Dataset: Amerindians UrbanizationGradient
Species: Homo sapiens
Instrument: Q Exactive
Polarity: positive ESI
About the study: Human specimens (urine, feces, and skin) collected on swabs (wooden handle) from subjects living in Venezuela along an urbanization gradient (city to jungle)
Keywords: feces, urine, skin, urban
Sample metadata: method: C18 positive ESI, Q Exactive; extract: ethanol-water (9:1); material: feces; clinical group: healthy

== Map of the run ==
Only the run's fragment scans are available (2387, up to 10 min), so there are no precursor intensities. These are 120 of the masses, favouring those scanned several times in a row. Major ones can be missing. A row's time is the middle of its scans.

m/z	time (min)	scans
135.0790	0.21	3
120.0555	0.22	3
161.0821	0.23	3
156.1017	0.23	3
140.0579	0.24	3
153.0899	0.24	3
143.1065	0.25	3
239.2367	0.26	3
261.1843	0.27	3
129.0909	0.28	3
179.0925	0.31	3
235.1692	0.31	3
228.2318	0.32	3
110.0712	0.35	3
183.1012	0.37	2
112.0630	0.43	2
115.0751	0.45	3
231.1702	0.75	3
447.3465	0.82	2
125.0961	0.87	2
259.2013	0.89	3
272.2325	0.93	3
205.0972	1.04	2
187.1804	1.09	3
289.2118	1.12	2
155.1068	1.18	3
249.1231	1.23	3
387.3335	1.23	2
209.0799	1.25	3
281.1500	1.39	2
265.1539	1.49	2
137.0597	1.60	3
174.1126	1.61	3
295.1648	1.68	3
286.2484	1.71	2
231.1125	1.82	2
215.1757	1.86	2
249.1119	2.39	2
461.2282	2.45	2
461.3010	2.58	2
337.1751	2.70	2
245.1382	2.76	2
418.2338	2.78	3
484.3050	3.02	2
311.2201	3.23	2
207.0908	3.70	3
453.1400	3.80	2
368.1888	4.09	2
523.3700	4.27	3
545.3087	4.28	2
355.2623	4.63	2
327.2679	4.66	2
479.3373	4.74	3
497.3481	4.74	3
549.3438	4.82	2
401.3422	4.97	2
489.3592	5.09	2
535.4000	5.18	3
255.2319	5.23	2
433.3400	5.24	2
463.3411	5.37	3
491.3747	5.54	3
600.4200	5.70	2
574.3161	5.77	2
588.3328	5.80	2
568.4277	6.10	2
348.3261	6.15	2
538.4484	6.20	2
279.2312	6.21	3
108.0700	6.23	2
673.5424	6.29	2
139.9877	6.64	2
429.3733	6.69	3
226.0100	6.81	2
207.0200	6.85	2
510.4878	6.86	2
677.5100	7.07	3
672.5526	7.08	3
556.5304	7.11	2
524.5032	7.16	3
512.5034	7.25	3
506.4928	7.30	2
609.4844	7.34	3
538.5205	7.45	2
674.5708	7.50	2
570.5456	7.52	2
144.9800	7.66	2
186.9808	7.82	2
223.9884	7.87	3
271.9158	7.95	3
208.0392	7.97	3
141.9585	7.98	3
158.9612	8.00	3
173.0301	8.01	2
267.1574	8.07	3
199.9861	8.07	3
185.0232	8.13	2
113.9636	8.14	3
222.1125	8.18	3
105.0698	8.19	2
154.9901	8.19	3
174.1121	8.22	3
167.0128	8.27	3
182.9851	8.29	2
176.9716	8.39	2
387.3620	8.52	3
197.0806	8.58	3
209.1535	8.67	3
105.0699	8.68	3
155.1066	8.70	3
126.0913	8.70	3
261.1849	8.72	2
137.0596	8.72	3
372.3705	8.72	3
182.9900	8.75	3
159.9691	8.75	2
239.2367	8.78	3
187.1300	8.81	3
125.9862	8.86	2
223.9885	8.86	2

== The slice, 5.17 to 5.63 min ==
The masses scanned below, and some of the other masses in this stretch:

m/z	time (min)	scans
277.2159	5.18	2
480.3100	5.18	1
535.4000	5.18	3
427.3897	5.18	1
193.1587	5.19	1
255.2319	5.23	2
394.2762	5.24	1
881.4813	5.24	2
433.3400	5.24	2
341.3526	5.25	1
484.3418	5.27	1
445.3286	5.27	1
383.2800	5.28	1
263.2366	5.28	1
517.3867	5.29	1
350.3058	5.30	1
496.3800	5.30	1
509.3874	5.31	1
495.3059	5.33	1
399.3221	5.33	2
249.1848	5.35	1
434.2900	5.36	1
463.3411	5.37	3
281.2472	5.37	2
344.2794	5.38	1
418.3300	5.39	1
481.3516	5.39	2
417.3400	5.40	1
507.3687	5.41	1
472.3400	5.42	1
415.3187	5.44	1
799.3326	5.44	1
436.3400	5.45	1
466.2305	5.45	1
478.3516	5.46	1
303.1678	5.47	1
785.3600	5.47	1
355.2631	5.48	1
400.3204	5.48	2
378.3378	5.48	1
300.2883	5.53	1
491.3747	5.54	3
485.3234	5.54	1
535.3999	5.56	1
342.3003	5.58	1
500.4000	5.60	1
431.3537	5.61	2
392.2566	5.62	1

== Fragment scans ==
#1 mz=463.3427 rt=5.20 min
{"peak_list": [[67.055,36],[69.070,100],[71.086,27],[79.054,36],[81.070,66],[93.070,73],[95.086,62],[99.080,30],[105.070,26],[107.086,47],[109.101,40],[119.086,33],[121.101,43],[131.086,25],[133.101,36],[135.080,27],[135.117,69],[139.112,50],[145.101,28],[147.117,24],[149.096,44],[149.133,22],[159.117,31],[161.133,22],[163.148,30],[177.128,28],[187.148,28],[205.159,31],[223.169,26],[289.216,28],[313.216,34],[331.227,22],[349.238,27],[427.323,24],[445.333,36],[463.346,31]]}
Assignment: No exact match. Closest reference: Methyl Deoxycholate, COC(=O)CCC(C)C1CCC2C3CCC4CC(O)CCC4(C)C3CC(O)C12C ([M+H]+ 407.3156), shifted by +56.0262 (+C3H4O). Ion C28H47O5+, neutral C28H46O5. The formula is firmer than the structure.
Annotated peaks:
- m/z 67.055 C5H7+
- m/z 69.070 C5H9+
- m/z 79.054 C6H7+
- m/z 81.070 C6H9+
- m/z 93.070 C7H9+
- m/z 95.086 C7H11+
- m/z 105.070 C8H9+
- m/z 107.086 C8H11+
- m/z 109.101 C8H13+
- m/z 119.086 C9H11+
- m/z 131.086 C10H11+
- m/z 133.101 C10H13+
- m/z 135.080 C9H11O+
- m/z 135.117 C10H15+
- m/z 139.112 C9H15O+
- m/z 145.101 C11H13+
- m/z 147.117 C11H15+
- m/z 149.096 C10H13O+
- m/z 149.133 C11H17+
- m/z 159.117 C12H15+
- m/z 161.133 C12H17+
- m/z 163.148 C12H19+
- m/z 177.128 C12H17O+
- m/z 187.148 C14H19+
- m/z 205.159 C14H21O+
- m/z 331.227 C21H31O3+ (C7H16O2 lost)
- m/z 427.323 C28H43O3+ (2 H2O lost)
- m/z 463.346 C28H47O5+ (precursor)

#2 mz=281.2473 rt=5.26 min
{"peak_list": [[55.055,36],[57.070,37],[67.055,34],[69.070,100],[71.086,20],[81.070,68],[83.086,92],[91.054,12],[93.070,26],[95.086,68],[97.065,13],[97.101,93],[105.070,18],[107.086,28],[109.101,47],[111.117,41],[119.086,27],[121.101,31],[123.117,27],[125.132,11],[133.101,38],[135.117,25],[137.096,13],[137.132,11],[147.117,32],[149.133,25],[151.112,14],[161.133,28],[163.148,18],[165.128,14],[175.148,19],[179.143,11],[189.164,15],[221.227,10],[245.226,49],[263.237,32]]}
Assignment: Ion formula C18H33O2+; adduct and structure open. Class: Fatty Acyls.
Annotated peaks:
- m/z 55.055 C4H7+
- m/z 57.070 C4H9+
- m/z 67.055 C5H7+
- m/z 69.070 C5H9+
- m/z 71.086 C5H11+
- m/z 81.070 C6H9+
- m/z 83.086 C6H11+ (C12H22O2 lost)
- m/z 91.054 C7H7+
- m/z 93.070 C7H9+ (C11H24O2 lost)
- m/z 95.086 C7H11+ (C11H22O2 lost)
- m/z 97.065 C6H9O+ (C12H24O lost)
- m/z 97.101 C7H13+ (C11H20O2 lost)
- m/z 105.070 C8H9+
- m/z 107.086 C8H11+ (C10H22O2 lost)
- m/z 109.101 C8H13+ (C10H20O2 lost)
- m/z 111.117 C8H15+ (C10H18O2 lost)
- m/z 119.086 C9H11+
- m/z 123.117 C9H15+ (C9H18O2 lost)
- m/z 125.132 C9H17+ (C9H16O2 lost)
- m/z 133.101 C10H13+
- m/z 135.117 C10H15+ (C8H18O2 lost)
- m/z 137.096 C9H13O+ (C9H20O lost)
- m/z 137.132 C10H17+ (C8H16O2 lost)
- m/z 147.117 C11H15+
- m/z 149.133 C11H17+ (C7H16O2 lost)
- m/z 151.112 C10H15O+ (C8H18O lost)
- m/z 163.148 C12H19+ (C6H14O2 lost)
- m/z 165.128 C11H17O+ (C7H16O lost)
- m/z 179.143 C12H19O+ (C6H14O lost)
- m/z 221.227 C16H29+ (C2H4O2 lost)
- m/z 245.226 C18H29+ (2 H2O lost)
- m/z 263.237 C18H31O+ (H2O lost)

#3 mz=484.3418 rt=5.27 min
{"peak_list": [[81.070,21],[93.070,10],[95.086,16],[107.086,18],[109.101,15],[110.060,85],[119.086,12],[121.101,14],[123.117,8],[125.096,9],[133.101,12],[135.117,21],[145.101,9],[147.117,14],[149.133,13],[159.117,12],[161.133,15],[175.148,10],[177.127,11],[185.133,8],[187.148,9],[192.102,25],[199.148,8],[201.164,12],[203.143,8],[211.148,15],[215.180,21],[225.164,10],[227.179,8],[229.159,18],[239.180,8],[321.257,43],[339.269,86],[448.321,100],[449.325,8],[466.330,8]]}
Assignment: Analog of Phe-HDCA (CC(CCC(=O)NC(Cc1ccccc1)C(=O)O)C1CCC2C3CC(O)C4CC(O)CCC4(C)C3CCC12C); mass difference -56.0262, -C3H4O. Likely C30H45NO4, observed as [M+H]+. Treat the relationship as a lead only.
Annotated peaks:
- m/z 81.070 C6H9+
- m/z 93.070 C7H9+
- m/z 95.086 C7H11+
- m/z 107.086 C8H11+
- m/z 109.101 C8H13+
- m/z 110.060 C6H8NO+
- m/z 119.086 C9H11+
- m/z 125.096 C8H13O+
- m/z 133.101 C10H13+
- m/z 135.117 C10H15+
- m/z 145.101 C11H13+
- m/z 147.117 C11H15+
- m/z 149.133 C11H17+
- m/z 159.117 C12H15+
- m/z 161.133 C12H17+
- m/z 175.148 C13H19+
- m/z 177.127 C12H17O+
- m/z 185.133 C14H17+
- m/z 187.148 C14H19+
- m/z 192.102 C11H14NO2+
- m/z 199.148 C15H19+
- m/z 201.164 C15H21+
- m/z 203.143 C14H19O+
- m/z 211.148 C16H19+
- m/z 215.180 C16H23+
- m/z 225.164 C17H21+
- m/z 227.179 C17H23+
- m/z 229.159 C16H21O+
- m/z 239.180 C18H23+
- m/z 321.257 C24H33+ (C6H13NO4 lost)
- m/z 339.269 C24H35O+ (C6H11NO3 lost)
- m/z 448.321 C30H42NO2+ (2 H2O lost)
- m/z 466.330 C30H44NO3+ (H2O lost)

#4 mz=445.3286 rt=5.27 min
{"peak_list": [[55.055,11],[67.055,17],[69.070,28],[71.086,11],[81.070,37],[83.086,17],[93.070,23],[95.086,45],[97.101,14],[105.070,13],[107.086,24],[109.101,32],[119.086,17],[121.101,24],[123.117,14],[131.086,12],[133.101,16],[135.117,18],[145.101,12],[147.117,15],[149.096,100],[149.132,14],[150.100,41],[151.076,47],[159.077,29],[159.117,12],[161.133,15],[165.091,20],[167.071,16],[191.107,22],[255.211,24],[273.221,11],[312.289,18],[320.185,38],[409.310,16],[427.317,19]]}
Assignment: Ion formula C28H45O4+; adduct and structure open.
Annotated peaks:
- m/z 55.055 C4H7+
- m/z 67.055 C5H7+
- m/z 69.070 C5H9+
- m/z 71.086 C5H11+
- m/z 81.070 C6H9+
- m/z 83.086 C6H11+
- m/z 93.070 C7H9+
- m/z 95.086 C7H11+
- m/z 97.101 C7H13+
- m/z 105.070 C8H9+
- m/z 107.086 C8H11+
- m/z 109.101 C8H13+
- m/z 119.086 C9H11+
- m/z 123.117 C9H15+
- m/z 131.086 C10H11+
- m/z 133.101 C10H13+
- m/z 135.117 C10H15+
- m/z 145.101 C11H13+
- m/z 147.117 C11H15+
- m/z 149.096 C10H13O+
- m/z 149.132 C11H17+
- m/z 151.076 C9H11O2+
- m/z 159.117 C12H15+
- m/z 161.133 C12H17+
- m/z 165.091 C10H13O2+
- m/z 167.071 C9H11O3+
- m/z 191.107 C12H15O2+
- m/z 255.211 C19H27+ (C9H18O4 lost)
- m/z 273.221 C19H29O+ (C9H16O3 lost)
- m/z 409.310 C28H41O2+ (2 H2O lost)

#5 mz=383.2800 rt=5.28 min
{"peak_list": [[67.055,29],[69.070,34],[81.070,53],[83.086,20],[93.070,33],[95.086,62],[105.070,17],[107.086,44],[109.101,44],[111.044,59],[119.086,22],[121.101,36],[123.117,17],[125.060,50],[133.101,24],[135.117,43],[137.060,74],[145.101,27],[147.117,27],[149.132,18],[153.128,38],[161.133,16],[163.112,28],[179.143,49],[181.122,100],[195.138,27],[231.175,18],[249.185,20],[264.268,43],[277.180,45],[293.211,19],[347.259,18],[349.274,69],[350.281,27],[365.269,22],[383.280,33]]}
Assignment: Ion formula C22H39O5+; adduct and structure open.
Annotated peaks:
- m/z 67.055 C5H7+
- m/z 69.070 C5H9+
- m/z 81.070 C6H9+
- m/z 83.086 C6H11+
- m/z 93.070 C7H9+
- m/z 95.086 C7H11+
- m/z 105.070 C8H9+
- m/z 107.086 C8H11+
- m/z 109.101 C8H13+
- m/z 111.044 C6H7O2+
- m/z 119.086 C9H11+
- m/z 123.117 C9H15+
- m/z 125.060 C7H9O2+
- m/z 133.101 C10H13+
- m/z 135.117 C10H15+
- m/z 137.060 C8H9O2+
- m/z 145.101 C11H13+
- m/z 147.117 C11H15+
- m/z 149.132 C11H17+
- m/z 153.128 C10H17O+
- m/z 161.133 C12H17+
- m/z 163.112 C11H15O+
- m/z 179.143 C12H19O+
- m/z 181.122 C11H17O2+
- m/z 195.138 C12H19O2+ (C10H20O3 lost)
- m/z 249.185 C16H25O2+ (C6H14O3 lost)
- m/z 293.211 C18H29O3+ (C4H10O2 lost)
- m/z 347.259 C22H35O3+ (2 H2O lost)
- m/z 365.269 C22H37O4+ (H2O lost)
- m/z 383.280 C22H39O5+ (precursor)

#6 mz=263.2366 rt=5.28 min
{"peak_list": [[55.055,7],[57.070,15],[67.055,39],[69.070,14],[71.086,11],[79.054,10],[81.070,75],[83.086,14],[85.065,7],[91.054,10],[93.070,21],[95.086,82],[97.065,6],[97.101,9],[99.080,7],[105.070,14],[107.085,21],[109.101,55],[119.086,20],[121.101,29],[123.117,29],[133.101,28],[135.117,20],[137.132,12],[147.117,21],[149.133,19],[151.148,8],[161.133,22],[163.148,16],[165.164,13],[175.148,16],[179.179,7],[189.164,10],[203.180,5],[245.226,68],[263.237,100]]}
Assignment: Ion formula C18H31O+; adduct and structure open. Class: Fatty Acyls.
Annotated peaks:
- m/z 55.055 C4H7+
- m/z 57.070 C4H9+
- m/z 67.055 C5H7+ (C13H24O lost)
- m/z 69.070 C5H9+ (C13H22O lost)
- m/z 71.086 C5H11+ (C13H20O lost)
- m/z 79.054 C6H7+ (C12H24O lost)
- m/z 81.070 C6H9+ (C12H22O lost)
- m/z 83.086 C6H11+ (C12H20O lost)
- m/z 85.065 C5H9O+ (C13H22 lost)
- m/z 91.054 C7H7+ (C11H24O lost)
- m/z 93.070 C7H9+ (C11H22O lost)
- m/z 95.086 C7H11+ (C11H20O lost)
- m/z 97.065 C6H9O+ (C12H22 lost)
- m/z 97.101 C7H13+ (C11H18O lost)
- m/z 99.080 C6H11O+ (C12H20 lost)
- m/z 105.070 C8H9+ (C10H22O lost)
- m/z 107.085 C8H11+ (C10H20O lost)
- m/z 109.101 C8H13+ (C10H18O lost)
- m/z 119.086 C9H11+ (C9H20O lost)
- m/z 123.117 C9H15+ (C9H16O lost)
- m/z 133.101 C10H13+ (C8H18O lost)
- m/z 135.117 C10H15+ (C8H16O lost)
- m/z 137.132 C10H17+ (C8H14O lost)
- m/z 147.117 C11H15+ (C7H16O lost)
- m/z 149.133 C11H17+ (C7H14O lost)
- m/z 151.148 C11H19+ (C7H12O lost)
- m/z 161.133 C12H17+ (C6H14O lost)
- m/z 163.148 C12H19+ (C6H12O lost)
- m/z 165.164 C12H21+ (C6H10O lost)
- m/z 175.148 C13H19+ (C5H12O lost)
- m/z 179.179 C13H23+ (C5H8O lost)
- m/z 189.164 C14H21+ (C4H10O lost)
- m/z 203.180 C15H23+ (C3H8O lost)
- m/z 245.226 C18H29+ (H2O lost)
- m/z 263.237 C18H31O+ (precursor)

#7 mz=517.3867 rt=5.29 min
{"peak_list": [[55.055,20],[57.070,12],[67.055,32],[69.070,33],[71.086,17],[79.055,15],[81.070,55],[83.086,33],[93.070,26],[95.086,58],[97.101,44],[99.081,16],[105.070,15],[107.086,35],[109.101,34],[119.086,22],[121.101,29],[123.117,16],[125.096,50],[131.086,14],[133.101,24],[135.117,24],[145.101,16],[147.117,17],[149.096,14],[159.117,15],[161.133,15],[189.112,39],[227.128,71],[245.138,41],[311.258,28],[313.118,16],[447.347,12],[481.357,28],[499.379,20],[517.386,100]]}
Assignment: Ion formula C32H53O5+; adduct and structure open. A better scan would help confirm this.
Annotated peaks:
- m/z 55.055 C4H7+
- m/z 57.070 C4H9+
- m/z 67.055 C5H7+
- m/z 69.070 C5H9+
- m/z 71.086 C5H11+
- m/z 79.055 C6H7+
- m/z 81.070 C6H9+
- m/z 83.086 C6H11+
- m/z 93.070 C7H9+
- m/z 95.086 C7H11+
- m/z 97.101 C7H13+
- m/z 99.081 C6H11O+
- m/z 105.070 C8H9+
- m/z 107.086 C8H11+
- m/z 109.101 C8H13+
- m/z 119.086 C9H11+
- m/z 123.117 C9H15+
- m/z 125.096 C8H13O+
- m/z 131.086 C10H11+
- m/z 133.101 C10H13+
- m/z 135.117 C10H15+
- m/z 145.101 C11H13+
- m/z 147.117 C11H15+
- m/z 149.096 C10H13O+
- m/z 159.117 C12H15+
- m/z 161.133 C12H17+
- m/z 189.112 C9H17O4+
- m/z 227.128 C12H19O4+
- m/z 245.138 C12H21O5+
- m/z 311.258 C19H35O3+
- m/z 447.347 C28H47O4+ (C4H6O lost)
- m/z 499.379 C32H51O4+ (H2O lost)
- m/z 517.386 C32H53O5+ (precursor)

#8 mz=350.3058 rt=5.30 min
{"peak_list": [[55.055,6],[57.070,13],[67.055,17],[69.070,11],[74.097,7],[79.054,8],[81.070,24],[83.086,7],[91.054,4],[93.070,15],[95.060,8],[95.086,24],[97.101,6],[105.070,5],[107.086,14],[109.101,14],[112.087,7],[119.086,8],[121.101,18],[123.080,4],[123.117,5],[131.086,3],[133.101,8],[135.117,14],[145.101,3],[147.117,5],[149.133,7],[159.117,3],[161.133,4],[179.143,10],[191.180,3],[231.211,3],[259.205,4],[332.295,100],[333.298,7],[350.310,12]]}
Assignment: Ion formula C22H40NO2+; adduct and structure open.
Annotated peaks:
- m/z 55.055 C4H7+
- m/z 57.070 C4H9+
- m/z 67.055 C5H7+
- m/z 69.070 C5H9+
- m/z 74.097 C4H12N+
- m/z 79.054 C6H7+
- m/z 81.070 C6H9+
- m/z 83.086 C6H11+
- m/z 91.054 C7H7+
- m/z 93.070 C7H9+
- m/z 95.086 C7H11+
- m/z 97.101 C7H13+
- m/z 105.070 C8H9+
- m/z 107.086 C8H11+
- m/z 109.101 C8H13+
- m/z 119.086 C9H11+
- m/z 123.117 C9H15+
- m/z 133.101 C10H13+
- m/z 135.117 C10H15+
- m/z 147.117 C11H15+
- m/z 149.133 C11H17+
- m/z 161.133 C12H17+ (C10H23NO2 lost)
- m/z 179.143 C12H19O+ (C10H21NO lost)
- m/z 332.295 C22H38NO+ (H2O lost)

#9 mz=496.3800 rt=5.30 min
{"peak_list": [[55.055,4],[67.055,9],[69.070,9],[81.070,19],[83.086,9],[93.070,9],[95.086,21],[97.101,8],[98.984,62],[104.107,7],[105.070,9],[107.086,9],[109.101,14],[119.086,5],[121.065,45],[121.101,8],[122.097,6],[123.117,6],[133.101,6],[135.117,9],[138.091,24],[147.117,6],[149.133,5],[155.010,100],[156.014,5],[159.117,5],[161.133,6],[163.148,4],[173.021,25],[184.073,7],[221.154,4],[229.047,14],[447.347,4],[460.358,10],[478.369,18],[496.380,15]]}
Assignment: Precursor loses H2O to 478.369. Fragments with one fitting formula: 161.133 C12H17+, 159.117 C12H15+, 149.133 C11H17+, 147.117 C11H15+, 135.117 C10H15+, 133.101 C10H13+, 123.117 C9H15+, 122.097 C8H12N+, 119.086 C9H11+, 109.101 C8H13+, 107.086 C8H11+, 105.070 C8H9+, 104.107 C5H14NO+, 97.101 C7H13+, 95.086 C7H11+, 93.070 C7H9+, 83.086 C6H11+, 81.070 C6H9+, 69.070 C5H9+, 67.055 C5H7+.

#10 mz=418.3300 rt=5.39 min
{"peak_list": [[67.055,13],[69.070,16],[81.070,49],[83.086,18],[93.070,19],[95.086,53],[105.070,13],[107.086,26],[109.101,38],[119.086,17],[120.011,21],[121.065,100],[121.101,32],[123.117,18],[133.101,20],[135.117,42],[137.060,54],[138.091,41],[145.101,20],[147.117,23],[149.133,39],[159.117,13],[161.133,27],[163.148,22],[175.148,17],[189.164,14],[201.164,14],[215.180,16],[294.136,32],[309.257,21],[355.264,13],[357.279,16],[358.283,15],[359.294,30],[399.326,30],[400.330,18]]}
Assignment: Ion formula probably C26H44NO3+. Class: Steroids and steroid derivatives.
Annotated peaks:
- m/z 67.055 C5H7+
- m/z 69.070 C5H9+
- m/z 81.070 C6H9+
- m/z 83.086 C6H11+
- m/z 93.070 C7H9+
- m/z 95.086 C7H11+
- m/z 105.070 C8H9+
- m/z 107.086 C8H11+
- m/z 109.101 C8H13+
- m/z 119.086 C9H11+
- m/z 121.065 C8H9O+
- m/z 123.117 C9H15+
- m/z 133.101 C10H13+
- m/z 135.117 C10H15+
- m/z 137.060 C8H9O2+
- m/z 138.091 C8H12NO+
- m/z 145.101 C11H13+
- m/z 147.117 C11H15+
- m/z 149.133 C11H17+
- m/z 159.117 C12H15+
- m/z 161.133 C12H17+
- m/z 163.148 C12H19+
- m/z 175.148 C13H19+
- m/z 189.164 C14H21+
- m/z 201.164 C15H21+
- m/z 215.180 C16H23+
- m/z 309.257 C23H33+
- m/z 355.264 C24H35O2+
- m/z 357.279 C24H37O2+ (C2H7NO lost)
- m/z 359.294 C24H39O2+ (C2H5NO lost)

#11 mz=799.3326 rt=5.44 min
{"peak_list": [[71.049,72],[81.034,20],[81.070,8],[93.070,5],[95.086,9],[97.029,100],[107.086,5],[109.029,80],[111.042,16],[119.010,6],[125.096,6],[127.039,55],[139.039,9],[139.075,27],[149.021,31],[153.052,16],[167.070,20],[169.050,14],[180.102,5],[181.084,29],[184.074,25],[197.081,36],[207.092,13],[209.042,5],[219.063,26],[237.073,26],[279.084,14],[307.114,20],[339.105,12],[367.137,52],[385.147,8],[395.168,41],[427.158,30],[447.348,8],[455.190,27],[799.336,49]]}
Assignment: Fragments with one fitting formula: 107.086 C8H11+, 95.086 C7H11+, 93.070 C7H9+, 81.070 C6H9+, 81.034 C5H5O+, 71.049 C4H7O+.

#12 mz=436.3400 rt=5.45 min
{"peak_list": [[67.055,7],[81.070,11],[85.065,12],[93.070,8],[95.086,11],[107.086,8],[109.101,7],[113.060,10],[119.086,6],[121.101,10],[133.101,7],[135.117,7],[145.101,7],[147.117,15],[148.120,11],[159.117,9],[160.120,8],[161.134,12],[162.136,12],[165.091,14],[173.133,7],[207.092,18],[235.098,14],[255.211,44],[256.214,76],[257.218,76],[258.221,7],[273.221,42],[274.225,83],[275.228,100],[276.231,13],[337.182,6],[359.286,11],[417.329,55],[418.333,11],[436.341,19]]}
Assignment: Fragments with one fitting formula: 173.133 C13H17+, 159.117 C12H15+, 147.117 C11H15+, 145.101 C11H13+, 135.117 C10H15+, 133.101 C10H13+, 119.086 C9H11+, 109.101 C8H13+, 107.086 C8H11+, 95.086 C7H11+, 93.070 C7H9+, 81.070 C6H9+, 67.055 C5H7+.

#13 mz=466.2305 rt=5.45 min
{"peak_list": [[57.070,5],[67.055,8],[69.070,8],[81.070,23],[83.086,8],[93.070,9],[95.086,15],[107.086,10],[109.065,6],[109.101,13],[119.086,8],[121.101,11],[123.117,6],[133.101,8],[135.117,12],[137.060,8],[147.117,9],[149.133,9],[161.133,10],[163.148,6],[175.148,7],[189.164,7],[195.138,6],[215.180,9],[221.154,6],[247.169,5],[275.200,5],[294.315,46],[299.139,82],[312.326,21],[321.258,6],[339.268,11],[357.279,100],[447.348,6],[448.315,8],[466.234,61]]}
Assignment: Fragments with one fitting formula: 163.148 C12H19+, 161.133 C12H17+, 149.133 C11H17+, 147.117 C11H15+, 135.117 C10H15+, 133.101 C10H13+, 123.117 C9H15+, 119.086 C9H11+, 109.101 C8H13+, 107.086 C8H11+, 95.086 C7H11+, 93.070 C7H9+, 83.086 C6H11+, 81.070 C6H9+, 69.070 C5H9+, 67.055 C5H7+, 57.070 C4H9+.

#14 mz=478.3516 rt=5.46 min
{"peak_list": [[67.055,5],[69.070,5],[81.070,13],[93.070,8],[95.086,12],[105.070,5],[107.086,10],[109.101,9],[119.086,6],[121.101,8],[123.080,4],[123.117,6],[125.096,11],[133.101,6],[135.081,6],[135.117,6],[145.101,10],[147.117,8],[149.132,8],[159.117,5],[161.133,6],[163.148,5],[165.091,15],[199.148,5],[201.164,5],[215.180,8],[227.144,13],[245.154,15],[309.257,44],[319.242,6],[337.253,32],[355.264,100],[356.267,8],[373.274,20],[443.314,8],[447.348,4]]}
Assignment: Ion formula C28H48NO5+; adduct and structure open. Some main peaks are unassigned, so the spectrum may be mixed.

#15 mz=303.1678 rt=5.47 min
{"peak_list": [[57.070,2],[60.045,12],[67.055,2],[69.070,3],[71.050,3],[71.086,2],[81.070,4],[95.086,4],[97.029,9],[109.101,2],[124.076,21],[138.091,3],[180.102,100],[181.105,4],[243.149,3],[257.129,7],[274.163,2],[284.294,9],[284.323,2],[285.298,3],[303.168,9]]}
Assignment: Ion formula probably C17H23N2O3+.
Annotated peaks:
- m/z 60.045 C2H6NO+
- m/z 81.070 C6H9+
- m/z 95.086 C7H11+
- m/z 97.029 C5H5O2+
- m/z 124.076 C7H10NO+ (C10H13NO2 lost)
- m/z 180.102 C10H14NO2+ (C7H9NO lost)
- m/z 257.129 C15H17N2O2+ (C2H6O lost)
- m/z 303.168 C17H23N2O3+ (precursor)

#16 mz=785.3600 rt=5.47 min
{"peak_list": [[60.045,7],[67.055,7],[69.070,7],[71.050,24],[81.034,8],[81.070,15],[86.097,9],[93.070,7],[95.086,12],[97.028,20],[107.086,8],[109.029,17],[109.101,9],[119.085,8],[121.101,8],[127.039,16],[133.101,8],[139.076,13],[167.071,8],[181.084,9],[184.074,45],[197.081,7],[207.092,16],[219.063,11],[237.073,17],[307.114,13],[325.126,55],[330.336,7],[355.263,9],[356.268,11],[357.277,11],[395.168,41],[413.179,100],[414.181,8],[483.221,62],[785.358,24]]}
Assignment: Fragments with one fitting formula: 133.101 C10H13+, 119.085 C9H11+, 109.101 C8H13+, 107.086 C8H11+, 95.086 C7H11+, 93.070 C7H9+, 86.097 C5H12N+, 81.070 C6H9+, 81.034 C5H5O+, 71.050 C4H7O+, 69.070 C5H9+, 67.055 C5H7+, 60.045 C2H6NO+.

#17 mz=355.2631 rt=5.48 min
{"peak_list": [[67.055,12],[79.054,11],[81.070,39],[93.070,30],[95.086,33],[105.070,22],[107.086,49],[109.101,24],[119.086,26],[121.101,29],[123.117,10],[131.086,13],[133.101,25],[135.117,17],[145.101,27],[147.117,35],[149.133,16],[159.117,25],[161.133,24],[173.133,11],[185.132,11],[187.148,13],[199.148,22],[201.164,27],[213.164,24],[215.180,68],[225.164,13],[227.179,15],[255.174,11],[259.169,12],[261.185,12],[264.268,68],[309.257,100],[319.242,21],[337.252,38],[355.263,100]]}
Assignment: Likely formula C24H38O4 ([M+H-2H2O]+, ion C24H35O2+). Class: Steroids and steroid derivatives.
Annotated peaks:
- m/z 67.055 C5H7+
- m/z 79.054 C6H7+
- m/z 81.070 C6H9+
- m/z 93.070 C7H9+
- m/z 95.086 C7H11+
- m/z 105.070 C8H9+
- m/z 107.086 C8H11+
- m/z 109.101 C8H13+
- m/z 119.086 C9H11+
- m/z 123.117 C9H15+
- m/z 131.086 C10H11+
- m/z 133.101 C10H13+
- m/z 135.117 C10H15+
- m/z 145.101 C11H13+
- m/z 147.117 C11H15+
- m/z 149.133 C11H17+
- m/z 159.117 C12H15+ (C12H20O2 lost)
- m/z 161.133 C12H17+ (C12H18O2 lost)
- m/z 173.133 C13H17+ (C11H18O2 lost)
- m/z 185.132 C14H17+ (C10H18O2 lost)
- m/z 187.148 C14H19+ (C10H16O2 lost)
- m/z 199.148 C15H19+ (C9H16O2 lost)
- m/z 201.164 C15H21+ (C9H14O2 lost)
- m/z 213.164 C16H21+ (C8H14O2 lost)
- m/z 215.180 C16H23+ (C8H12O2 lost)
- m/z 225.164 C17H21+ (C7H14O2 lost)
- m/z 227.179 C17H23+ (C7H12O2 lost)
- m/z 255.174 C18H23O+ (C6H12O lost)
- m/z 259.169 C17H23O2+ (C7H12 lost)
- m/z 261.185 C17H25O2+ (C7H10 lost)
- m/z 309.257 C23H33+ (CH2O2 lost)
- m/z 319.242 C24H31+ (2 H2O lost)
- m/z 337.252 C24H33O+ (H2O lost)
- m/z 355.263 C24H35O2+ (precursor)
Chance of each structure for C24H38O4 [M+H-2H2O]+:
- 12-Ketolithocholic acid, CC(CCC(=O)O)C1CCC2C3CCC4CC(O)CCC4(C)C3CC(=O)C12C (0.22)
- not listed (0.78)

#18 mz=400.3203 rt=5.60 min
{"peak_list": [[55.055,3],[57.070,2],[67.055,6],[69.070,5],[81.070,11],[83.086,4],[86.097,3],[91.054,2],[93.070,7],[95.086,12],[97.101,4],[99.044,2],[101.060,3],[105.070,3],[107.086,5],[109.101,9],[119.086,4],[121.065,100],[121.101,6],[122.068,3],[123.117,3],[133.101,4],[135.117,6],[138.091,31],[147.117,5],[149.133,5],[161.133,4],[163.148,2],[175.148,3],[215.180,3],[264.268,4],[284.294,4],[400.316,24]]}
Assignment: Likely formula C26H41NO2 ([M+H]+, ion C26H42NO2+). Class: Phenols.
Annotated peaks:
- m/z 67.055 C5H7+
- m/z 69.070 C5H9+
- m/z 81.070 C6H9+
- m/z 83.086 C6H11+
- m/z 93.070 C7H9+
- m/z 95.086 C7H11+
- m/z 107.086 C8H11+
- m/z 109.101 C8H13+
- m/z 121.065 C8H9O+
- m/z 133.101 C10H13+
- m/z 135.117 C10H15+
- m/z 138.091 C8H12NO+
- m/z 147.117 C11H15+
- m/z 149.133 C11H17+
- m/z 161.133 C12H17+
- m/z 284.294 C18H38NO+ (C8H4O lost)
- m/z 400.316 C26H42NO2+ (precursor)

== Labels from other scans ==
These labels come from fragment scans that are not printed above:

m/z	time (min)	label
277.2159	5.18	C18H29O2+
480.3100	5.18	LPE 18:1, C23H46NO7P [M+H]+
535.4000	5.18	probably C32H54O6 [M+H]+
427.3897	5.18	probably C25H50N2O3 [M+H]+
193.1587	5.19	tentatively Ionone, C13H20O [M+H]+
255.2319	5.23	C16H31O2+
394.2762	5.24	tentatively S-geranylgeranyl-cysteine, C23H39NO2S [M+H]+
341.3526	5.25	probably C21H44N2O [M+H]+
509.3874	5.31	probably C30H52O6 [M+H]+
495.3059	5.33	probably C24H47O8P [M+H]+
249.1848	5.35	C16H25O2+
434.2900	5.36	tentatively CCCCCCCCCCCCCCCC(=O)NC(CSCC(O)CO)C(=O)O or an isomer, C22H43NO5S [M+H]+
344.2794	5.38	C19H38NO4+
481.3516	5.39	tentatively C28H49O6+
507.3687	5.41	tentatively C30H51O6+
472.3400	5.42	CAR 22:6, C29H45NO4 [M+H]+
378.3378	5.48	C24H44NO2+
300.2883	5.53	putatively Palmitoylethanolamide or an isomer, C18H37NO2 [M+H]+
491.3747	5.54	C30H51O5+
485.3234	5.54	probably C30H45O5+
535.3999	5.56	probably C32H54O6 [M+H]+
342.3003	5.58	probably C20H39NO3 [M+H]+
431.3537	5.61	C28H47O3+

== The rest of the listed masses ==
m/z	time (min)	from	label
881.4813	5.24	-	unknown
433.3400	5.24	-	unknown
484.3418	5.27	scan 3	probably C30H45NO4 [M+H]+
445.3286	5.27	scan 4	C28H45O4+
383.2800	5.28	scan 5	C22H39O5+
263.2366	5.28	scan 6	C18H31O+
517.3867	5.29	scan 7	probably C32H53O5+
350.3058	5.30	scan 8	C22H40NO2+
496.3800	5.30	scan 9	unknown
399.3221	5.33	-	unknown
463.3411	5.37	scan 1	probably C28H46O5 [M+H]+
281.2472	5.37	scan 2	C18H33O2+
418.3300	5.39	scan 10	tentatively C26H44NO3+
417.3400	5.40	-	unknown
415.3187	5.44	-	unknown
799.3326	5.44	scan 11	unknown
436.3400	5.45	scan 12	unknown
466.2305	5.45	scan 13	unknown
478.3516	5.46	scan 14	probably C28H48NO5+ (the spectrum may be mixed)
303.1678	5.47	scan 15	tentatively C17H23N2O3+
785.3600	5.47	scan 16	unknown
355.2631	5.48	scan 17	probably C24H38O4 [M+H-2H2O]+
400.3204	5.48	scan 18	probably C26H41NO2 [M+H]+
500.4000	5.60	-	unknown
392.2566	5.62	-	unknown